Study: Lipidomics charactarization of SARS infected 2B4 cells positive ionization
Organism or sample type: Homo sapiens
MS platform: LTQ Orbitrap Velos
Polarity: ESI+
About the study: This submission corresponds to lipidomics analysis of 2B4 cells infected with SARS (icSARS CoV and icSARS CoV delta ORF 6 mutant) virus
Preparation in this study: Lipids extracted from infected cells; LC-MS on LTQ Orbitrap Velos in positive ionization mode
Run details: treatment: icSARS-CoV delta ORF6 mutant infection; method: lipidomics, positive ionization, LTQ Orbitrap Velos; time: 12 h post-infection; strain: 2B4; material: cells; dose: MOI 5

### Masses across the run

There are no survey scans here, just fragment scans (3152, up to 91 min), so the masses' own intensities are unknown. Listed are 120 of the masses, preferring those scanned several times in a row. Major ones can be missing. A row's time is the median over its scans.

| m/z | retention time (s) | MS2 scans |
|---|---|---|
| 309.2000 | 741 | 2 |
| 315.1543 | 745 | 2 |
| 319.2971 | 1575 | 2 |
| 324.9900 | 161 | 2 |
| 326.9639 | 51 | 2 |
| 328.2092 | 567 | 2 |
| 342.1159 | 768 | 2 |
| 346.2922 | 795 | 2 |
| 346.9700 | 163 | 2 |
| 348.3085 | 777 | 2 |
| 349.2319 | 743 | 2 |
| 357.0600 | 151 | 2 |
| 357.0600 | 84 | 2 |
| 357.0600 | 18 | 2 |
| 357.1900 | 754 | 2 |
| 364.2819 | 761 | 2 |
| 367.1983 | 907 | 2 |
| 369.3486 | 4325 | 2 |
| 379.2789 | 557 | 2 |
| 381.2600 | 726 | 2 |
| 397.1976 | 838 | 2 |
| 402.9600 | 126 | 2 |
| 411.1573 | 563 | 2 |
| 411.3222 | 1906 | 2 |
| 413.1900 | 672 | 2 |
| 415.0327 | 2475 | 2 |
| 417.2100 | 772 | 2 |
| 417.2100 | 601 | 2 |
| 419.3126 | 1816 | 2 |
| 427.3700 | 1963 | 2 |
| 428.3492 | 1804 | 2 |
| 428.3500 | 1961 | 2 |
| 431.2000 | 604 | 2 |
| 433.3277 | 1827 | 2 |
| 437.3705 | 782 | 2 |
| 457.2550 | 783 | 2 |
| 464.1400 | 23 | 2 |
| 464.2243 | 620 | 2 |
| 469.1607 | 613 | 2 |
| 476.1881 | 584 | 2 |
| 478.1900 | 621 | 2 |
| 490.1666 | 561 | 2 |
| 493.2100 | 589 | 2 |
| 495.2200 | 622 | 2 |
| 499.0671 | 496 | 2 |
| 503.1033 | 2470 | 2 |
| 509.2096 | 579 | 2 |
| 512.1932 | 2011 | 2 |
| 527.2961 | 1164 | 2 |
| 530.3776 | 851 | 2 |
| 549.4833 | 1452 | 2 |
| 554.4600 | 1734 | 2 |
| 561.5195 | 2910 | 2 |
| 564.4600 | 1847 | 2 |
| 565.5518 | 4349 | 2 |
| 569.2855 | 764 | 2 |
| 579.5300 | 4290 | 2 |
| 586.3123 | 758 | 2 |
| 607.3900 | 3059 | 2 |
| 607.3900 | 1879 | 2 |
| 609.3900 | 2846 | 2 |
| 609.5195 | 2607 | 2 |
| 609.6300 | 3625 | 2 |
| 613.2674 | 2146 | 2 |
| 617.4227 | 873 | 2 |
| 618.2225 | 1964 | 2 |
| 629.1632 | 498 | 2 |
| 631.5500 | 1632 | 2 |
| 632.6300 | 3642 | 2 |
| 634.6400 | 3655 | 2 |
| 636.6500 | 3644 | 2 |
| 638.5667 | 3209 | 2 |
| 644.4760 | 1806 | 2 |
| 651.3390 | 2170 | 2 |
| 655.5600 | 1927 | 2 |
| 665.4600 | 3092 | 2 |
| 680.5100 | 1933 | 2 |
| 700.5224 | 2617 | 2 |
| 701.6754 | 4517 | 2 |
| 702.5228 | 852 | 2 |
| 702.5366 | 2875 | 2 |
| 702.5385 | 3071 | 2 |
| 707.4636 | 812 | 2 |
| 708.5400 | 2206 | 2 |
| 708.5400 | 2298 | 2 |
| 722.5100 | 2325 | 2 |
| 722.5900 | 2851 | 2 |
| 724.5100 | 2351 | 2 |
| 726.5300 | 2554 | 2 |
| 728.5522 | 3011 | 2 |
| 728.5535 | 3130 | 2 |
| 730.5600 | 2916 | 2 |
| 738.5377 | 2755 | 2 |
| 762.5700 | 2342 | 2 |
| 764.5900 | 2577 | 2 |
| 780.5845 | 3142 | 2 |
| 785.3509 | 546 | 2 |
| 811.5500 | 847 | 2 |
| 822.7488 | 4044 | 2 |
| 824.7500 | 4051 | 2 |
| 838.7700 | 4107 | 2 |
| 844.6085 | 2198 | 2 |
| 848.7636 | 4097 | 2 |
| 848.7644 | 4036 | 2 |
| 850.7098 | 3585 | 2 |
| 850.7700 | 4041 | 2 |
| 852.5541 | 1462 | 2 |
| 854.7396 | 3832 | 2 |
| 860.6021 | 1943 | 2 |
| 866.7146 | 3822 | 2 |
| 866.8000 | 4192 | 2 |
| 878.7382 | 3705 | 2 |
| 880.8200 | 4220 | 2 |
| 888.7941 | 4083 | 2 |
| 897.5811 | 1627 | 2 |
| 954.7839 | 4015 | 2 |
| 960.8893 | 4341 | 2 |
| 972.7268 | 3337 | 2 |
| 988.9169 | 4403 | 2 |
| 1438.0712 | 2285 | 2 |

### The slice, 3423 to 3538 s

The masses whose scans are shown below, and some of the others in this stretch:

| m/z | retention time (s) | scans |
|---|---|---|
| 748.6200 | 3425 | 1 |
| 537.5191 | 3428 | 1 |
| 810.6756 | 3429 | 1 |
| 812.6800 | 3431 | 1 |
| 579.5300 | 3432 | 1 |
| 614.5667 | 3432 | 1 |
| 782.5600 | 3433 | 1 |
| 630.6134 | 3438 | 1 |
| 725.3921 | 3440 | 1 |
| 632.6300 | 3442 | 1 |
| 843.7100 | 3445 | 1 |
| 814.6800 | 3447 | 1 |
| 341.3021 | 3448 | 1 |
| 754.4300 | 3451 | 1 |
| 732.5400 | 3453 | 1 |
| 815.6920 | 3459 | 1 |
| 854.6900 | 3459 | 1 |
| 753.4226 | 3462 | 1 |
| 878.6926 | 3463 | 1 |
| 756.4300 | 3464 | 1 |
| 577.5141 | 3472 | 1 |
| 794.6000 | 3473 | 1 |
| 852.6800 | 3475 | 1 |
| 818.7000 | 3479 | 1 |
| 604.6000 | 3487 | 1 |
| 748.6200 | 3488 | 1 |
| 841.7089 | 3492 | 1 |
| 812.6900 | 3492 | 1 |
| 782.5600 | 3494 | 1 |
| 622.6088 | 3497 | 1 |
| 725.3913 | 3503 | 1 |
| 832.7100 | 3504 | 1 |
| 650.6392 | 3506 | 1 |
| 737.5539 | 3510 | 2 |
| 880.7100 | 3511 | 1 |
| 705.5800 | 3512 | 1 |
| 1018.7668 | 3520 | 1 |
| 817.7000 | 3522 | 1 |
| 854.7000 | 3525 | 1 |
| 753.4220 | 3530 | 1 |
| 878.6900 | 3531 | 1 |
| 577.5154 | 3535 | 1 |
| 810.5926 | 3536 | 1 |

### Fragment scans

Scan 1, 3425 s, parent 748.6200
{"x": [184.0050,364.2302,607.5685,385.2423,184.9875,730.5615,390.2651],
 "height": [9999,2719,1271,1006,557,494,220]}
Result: Tentative composition C42H87NO7P+. This scan alone may not settle the call. Much of the strong signal is not assigned to this ion.

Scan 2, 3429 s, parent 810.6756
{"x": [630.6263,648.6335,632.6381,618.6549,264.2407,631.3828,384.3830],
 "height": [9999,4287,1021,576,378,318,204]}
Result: Ion formula C48H92NO8+; adduct and structure open. (p = 0.98) Likely class: Sphingolipids. This scan alone may not settle the call.

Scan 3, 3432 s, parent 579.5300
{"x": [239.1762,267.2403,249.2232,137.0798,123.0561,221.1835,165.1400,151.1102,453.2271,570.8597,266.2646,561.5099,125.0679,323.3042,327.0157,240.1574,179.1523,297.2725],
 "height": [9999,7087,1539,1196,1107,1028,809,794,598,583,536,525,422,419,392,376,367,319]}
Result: Ion formula C37H71O4+; adduct and structure open. This scan alone may not settle the call.

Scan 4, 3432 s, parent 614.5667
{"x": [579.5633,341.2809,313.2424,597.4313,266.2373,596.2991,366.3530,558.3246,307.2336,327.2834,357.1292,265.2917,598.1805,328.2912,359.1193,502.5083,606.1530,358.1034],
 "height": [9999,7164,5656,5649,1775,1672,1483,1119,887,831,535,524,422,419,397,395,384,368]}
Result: Tentative composition C37H76NO5+. This scan alone may not settle the call.

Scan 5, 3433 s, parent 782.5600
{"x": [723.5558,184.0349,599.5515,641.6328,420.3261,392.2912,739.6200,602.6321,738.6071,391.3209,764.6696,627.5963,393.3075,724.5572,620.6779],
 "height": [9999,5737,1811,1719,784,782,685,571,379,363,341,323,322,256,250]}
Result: Tentative composition C42H82NNaO8P+. This scan alone may not settle the call.

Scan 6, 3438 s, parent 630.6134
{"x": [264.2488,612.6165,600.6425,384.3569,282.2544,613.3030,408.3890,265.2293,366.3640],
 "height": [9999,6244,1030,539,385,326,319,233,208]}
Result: Tentative composition C42H80NO2+. This scan alone may not settle the call. Much of the strong signal is not assigned to this ion.

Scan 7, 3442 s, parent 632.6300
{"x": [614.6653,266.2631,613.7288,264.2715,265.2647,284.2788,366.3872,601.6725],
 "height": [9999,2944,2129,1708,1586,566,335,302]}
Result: Tentative composition C42H82NO2+. Much of the strong signal is not assigned to this ion.

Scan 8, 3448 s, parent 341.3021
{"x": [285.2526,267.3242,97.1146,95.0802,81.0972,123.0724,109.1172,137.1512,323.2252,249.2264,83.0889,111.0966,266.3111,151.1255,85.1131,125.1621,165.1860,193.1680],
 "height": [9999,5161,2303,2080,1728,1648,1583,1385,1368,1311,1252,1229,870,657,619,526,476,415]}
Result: Ion formula C21H41O3+; adduct and structure open. This scan alone may not settle the call. Much of the strong signal is not assigned to this ion.

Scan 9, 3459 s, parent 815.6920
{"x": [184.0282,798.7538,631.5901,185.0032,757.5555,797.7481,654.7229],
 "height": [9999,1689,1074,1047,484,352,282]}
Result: Tentative composition C47H96N2O6P+. This scan alone may not settle the call.

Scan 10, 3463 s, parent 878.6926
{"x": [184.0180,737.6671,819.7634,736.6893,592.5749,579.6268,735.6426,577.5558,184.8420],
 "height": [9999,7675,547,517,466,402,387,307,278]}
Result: Tentative composition C52H97NO7P+. This scan alone may not settle the call. Much of the strong signal is not assigned to this ion.

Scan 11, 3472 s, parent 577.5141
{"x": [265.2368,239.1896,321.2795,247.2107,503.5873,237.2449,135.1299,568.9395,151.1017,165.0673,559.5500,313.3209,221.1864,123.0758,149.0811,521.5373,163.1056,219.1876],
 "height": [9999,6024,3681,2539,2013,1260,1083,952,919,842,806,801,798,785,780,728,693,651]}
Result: Ion formula C37H69O4+; adduct and structure open. This scan alone may not settle the call.

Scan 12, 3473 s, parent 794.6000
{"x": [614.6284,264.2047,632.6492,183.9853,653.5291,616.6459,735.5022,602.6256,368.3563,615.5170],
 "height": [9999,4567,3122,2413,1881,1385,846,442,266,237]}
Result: Ion formula C46H85NO7P+; adduct and structure open. This scan alone may not settle the call.

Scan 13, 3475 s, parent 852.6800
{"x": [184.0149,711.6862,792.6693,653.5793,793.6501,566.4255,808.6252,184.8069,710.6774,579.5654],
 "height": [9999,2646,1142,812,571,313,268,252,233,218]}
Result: Tentative composition C50H95NO7P+. This scan alone may not settle the call. (p = 0.51).
Fragment ions:
  653.5793 C44H77O3+
  184.0149 C7H7NO3P+

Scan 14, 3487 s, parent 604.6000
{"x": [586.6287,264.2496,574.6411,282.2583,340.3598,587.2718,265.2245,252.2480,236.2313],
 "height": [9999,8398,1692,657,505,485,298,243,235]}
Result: Tentative composition C40H78NO2+. This scan alone may not settle the call. Much of the strong signal is not assigned to this ion.

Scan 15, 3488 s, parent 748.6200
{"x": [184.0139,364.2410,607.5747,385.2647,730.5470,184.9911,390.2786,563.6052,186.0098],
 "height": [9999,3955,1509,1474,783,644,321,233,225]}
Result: Tentative composition C42H87NO7P+. (p = 0.79). Likely class: Glycerophospholipids. This scan alone may not settle the call.
Fragment ions:
  184.0139 C7H7NO3P+

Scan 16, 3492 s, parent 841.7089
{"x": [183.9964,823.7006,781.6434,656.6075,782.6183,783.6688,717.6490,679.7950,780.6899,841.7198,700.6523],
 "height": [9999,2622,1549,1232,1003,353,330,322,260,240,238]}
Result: Tentative composition C49H98N2O6P+. This scan alone may not settle the call.

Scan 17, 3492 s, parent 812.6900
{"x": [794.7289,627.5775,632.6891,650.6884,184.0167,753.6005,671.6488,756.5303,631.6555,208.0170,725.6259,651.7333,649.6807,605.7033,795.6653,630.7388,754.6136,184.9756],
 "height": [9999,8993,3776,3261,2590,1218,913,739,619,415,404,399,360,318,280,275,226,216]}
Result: Ion formula C48H94NO8+; adduct and structure open. This scan alone may not settle the call.

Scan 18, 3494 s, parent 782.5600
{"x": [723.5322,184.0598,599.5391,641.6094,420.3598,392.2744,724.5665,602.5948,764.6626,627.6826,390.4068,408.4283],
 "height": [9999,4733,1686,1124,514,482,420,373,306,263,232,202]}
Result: Ion formula C42H82NNaO8P+; adduct and structure open. This scan alone may not settle the call.

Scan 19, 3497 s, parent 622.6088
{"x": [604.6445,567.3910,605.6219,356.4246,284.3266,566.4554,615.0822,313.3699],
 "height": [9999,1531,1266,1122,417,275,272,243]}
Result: Ion formula C40H80NO3+; adduct and structure open. This scan alone may not settle the call.

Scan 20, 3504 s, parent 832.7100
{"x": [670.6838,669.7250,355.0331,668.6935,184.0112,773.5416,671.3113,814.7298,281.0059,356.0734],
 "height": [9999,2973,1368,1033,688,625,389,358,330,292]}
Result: A weak lead: HexCer 42:0;O3, C48H95NO9, [M+H]+. The selected precursor is its M+2 isotope peak. (p = 0.63)

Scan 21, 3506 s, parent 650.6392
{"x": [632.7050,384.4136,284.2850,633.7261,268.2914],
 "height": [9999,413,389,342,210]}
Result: Tentative composition C42H84NO3+. Much of the strong signal is not assigned to this ion.

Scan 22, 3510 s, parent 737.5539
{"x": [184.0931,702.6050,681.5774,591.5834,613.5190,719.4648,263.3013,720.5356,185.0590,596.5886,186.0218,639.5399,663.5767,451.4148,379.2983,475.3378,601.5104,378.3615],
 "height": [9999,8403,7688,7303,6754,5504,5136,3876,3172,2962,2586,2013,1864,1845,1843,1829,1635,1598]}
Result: Tentative composition C42H78N2O6P+. This scan alone may not settle the call.

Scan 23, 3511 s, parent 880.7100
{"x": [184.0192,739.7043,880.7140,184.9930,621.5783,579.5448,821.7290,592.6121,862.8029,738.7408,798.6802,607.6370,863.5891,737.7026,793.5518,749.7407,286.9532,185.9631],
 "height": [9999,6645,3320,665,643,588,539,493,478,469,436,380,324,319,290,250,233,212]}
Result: Tentative composition C52H99NO7P+. This scan alone may not settle the call.

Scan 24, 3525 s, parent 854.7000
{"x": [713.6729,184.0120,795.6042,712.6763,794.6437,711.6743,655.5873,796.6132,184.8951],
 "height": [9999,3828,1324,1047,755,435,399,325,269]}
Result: Tentative composition C47H98N3NaO6P+. This ion alone may not settle the call. (p = 0.57).
Fragment ions:
  794.6437 C44H90N3NaO5P+ (C3H8O lost)
  711.6743 C45H92O3P+

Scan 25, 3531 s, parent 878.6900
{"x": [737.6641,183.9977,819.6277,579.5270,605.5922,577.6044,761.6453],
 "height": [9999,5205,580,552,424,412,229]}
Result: Tentative composition C52H97NO7P+.

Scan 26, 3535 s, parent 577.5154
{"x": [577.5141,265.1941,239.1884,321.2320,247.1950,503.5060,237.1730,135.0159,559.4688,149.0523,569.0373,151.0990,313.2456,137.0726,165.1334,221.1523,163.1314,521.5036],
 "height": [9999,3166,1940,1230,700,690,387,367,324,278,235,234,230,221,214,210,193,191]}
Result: Ion formula C37H69O4+; adduct and structure open. This scan alone may not settle the call.

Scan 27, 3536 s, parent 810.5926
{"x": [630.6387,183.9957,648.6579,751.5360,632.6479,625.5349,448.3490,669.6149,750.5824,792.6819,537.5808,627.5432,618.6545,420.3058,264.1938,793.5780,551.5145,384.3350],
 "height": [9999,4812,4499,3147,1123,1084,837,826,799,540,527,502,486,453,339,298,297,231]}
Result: Tentative composition C46H85NO8P+. This scan alone may not settle the call. Much of the strong signal is not assigned to this ion.

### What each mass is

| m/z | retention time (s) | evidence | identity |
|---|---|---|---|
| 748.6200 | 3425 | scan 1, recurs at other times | tentatively C42H87NO7P+ (the spectrum may be mixed) (perhaps background, or a peak's tail) |
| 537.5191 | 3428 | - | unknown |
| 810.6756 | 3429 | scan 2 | probably C48H92NO8+ |
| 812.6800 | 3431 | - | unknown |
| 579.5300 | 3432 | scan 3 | probably C37H71O4+ |
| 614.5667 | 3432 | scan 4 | tentatively C37H76NO5+ |
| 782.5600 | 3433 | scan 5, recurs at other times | tentatively C42H82NNaO8P+ (perhaps background, or a peak's tail) |
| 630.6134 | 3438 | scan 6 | tentatively C42H80NO2+ (the spectrum may be mixed) |
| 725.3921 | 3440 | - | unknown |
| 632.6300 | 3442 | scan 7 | tentatively C42H82NO2+ (the spectrum may be mixed) |
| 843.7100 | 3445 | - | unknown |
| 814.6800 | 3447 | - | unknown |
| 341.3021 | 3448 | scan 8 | probably C21H41O3+ (the spectrum may be mixed) |
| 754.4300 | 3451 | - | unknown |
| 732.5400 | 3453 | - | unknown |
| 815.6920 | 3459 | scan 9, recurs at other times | tentatively C47H96N2O6P+ (perhaps background, or a peak's tail) |
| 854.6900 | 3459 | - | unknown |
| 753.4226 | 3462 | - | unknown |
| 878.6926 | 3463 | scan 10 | tentatively C52H97NO7P+ (the spectrum may be mixed) |
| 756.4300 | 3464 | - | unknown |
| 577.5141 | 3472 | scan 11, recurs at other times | probably C37H69O4+ (perhaps background, or a peak's tail) |
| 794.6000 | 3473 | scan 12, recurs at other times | probably C46H85NO7P+ (perhaps background, or a peak's tail) |
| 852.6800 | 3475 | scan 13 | tentatively C50H95NO7P+ |
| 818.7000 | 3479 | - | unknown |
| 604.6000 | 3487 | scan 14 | tentatively C40H78NO2+ (the spectrum may be mixed) |
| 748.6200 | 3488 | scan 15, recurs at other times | tentatively C42H87NO7P+ (perhaps background, or a peak's tail) |
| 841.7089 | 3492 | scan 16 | tentatively C49H98N2O6P+ |
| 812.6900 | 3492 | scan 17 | probably C48H94NO8+ |
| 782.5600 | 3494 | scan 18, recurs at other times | probably C42H82NNaO8P+ (perhaps background, or a peak's tail) |
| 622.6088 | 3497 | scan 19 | probably C40H80NO3+ |
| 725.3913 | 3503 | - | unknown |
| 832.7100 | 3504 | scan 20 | perhaps an isotope peak of C48H96NO9+ |
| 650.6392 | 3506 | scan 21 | tentatively C42H84NO3+ (the spectrum may be mixed) |
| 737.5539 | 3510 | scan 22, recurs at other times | tentatively C42H78N2O6P+ (perhaps background, or a peak's tail) |
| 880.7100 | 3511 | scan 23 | tentatively C52H99NO7P+ |
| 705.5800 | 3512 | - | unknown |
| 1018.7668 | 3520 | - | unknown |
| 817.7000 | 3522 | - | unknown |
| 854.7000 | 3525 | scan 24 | tentatively C47H98N3NaO6P+ |
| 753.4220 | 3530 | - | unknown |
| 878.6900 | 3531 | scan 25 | tentatively C52H97NO7P+ |
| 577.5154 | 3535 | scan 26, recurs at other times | probably C37H69O4+ (perhaps background, or a peak's tail) |
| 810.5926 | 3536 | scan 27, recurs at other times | tentatively C46H85NO8P+ (the spectrum may be mixed) (perhaps background, or a peak's tail) |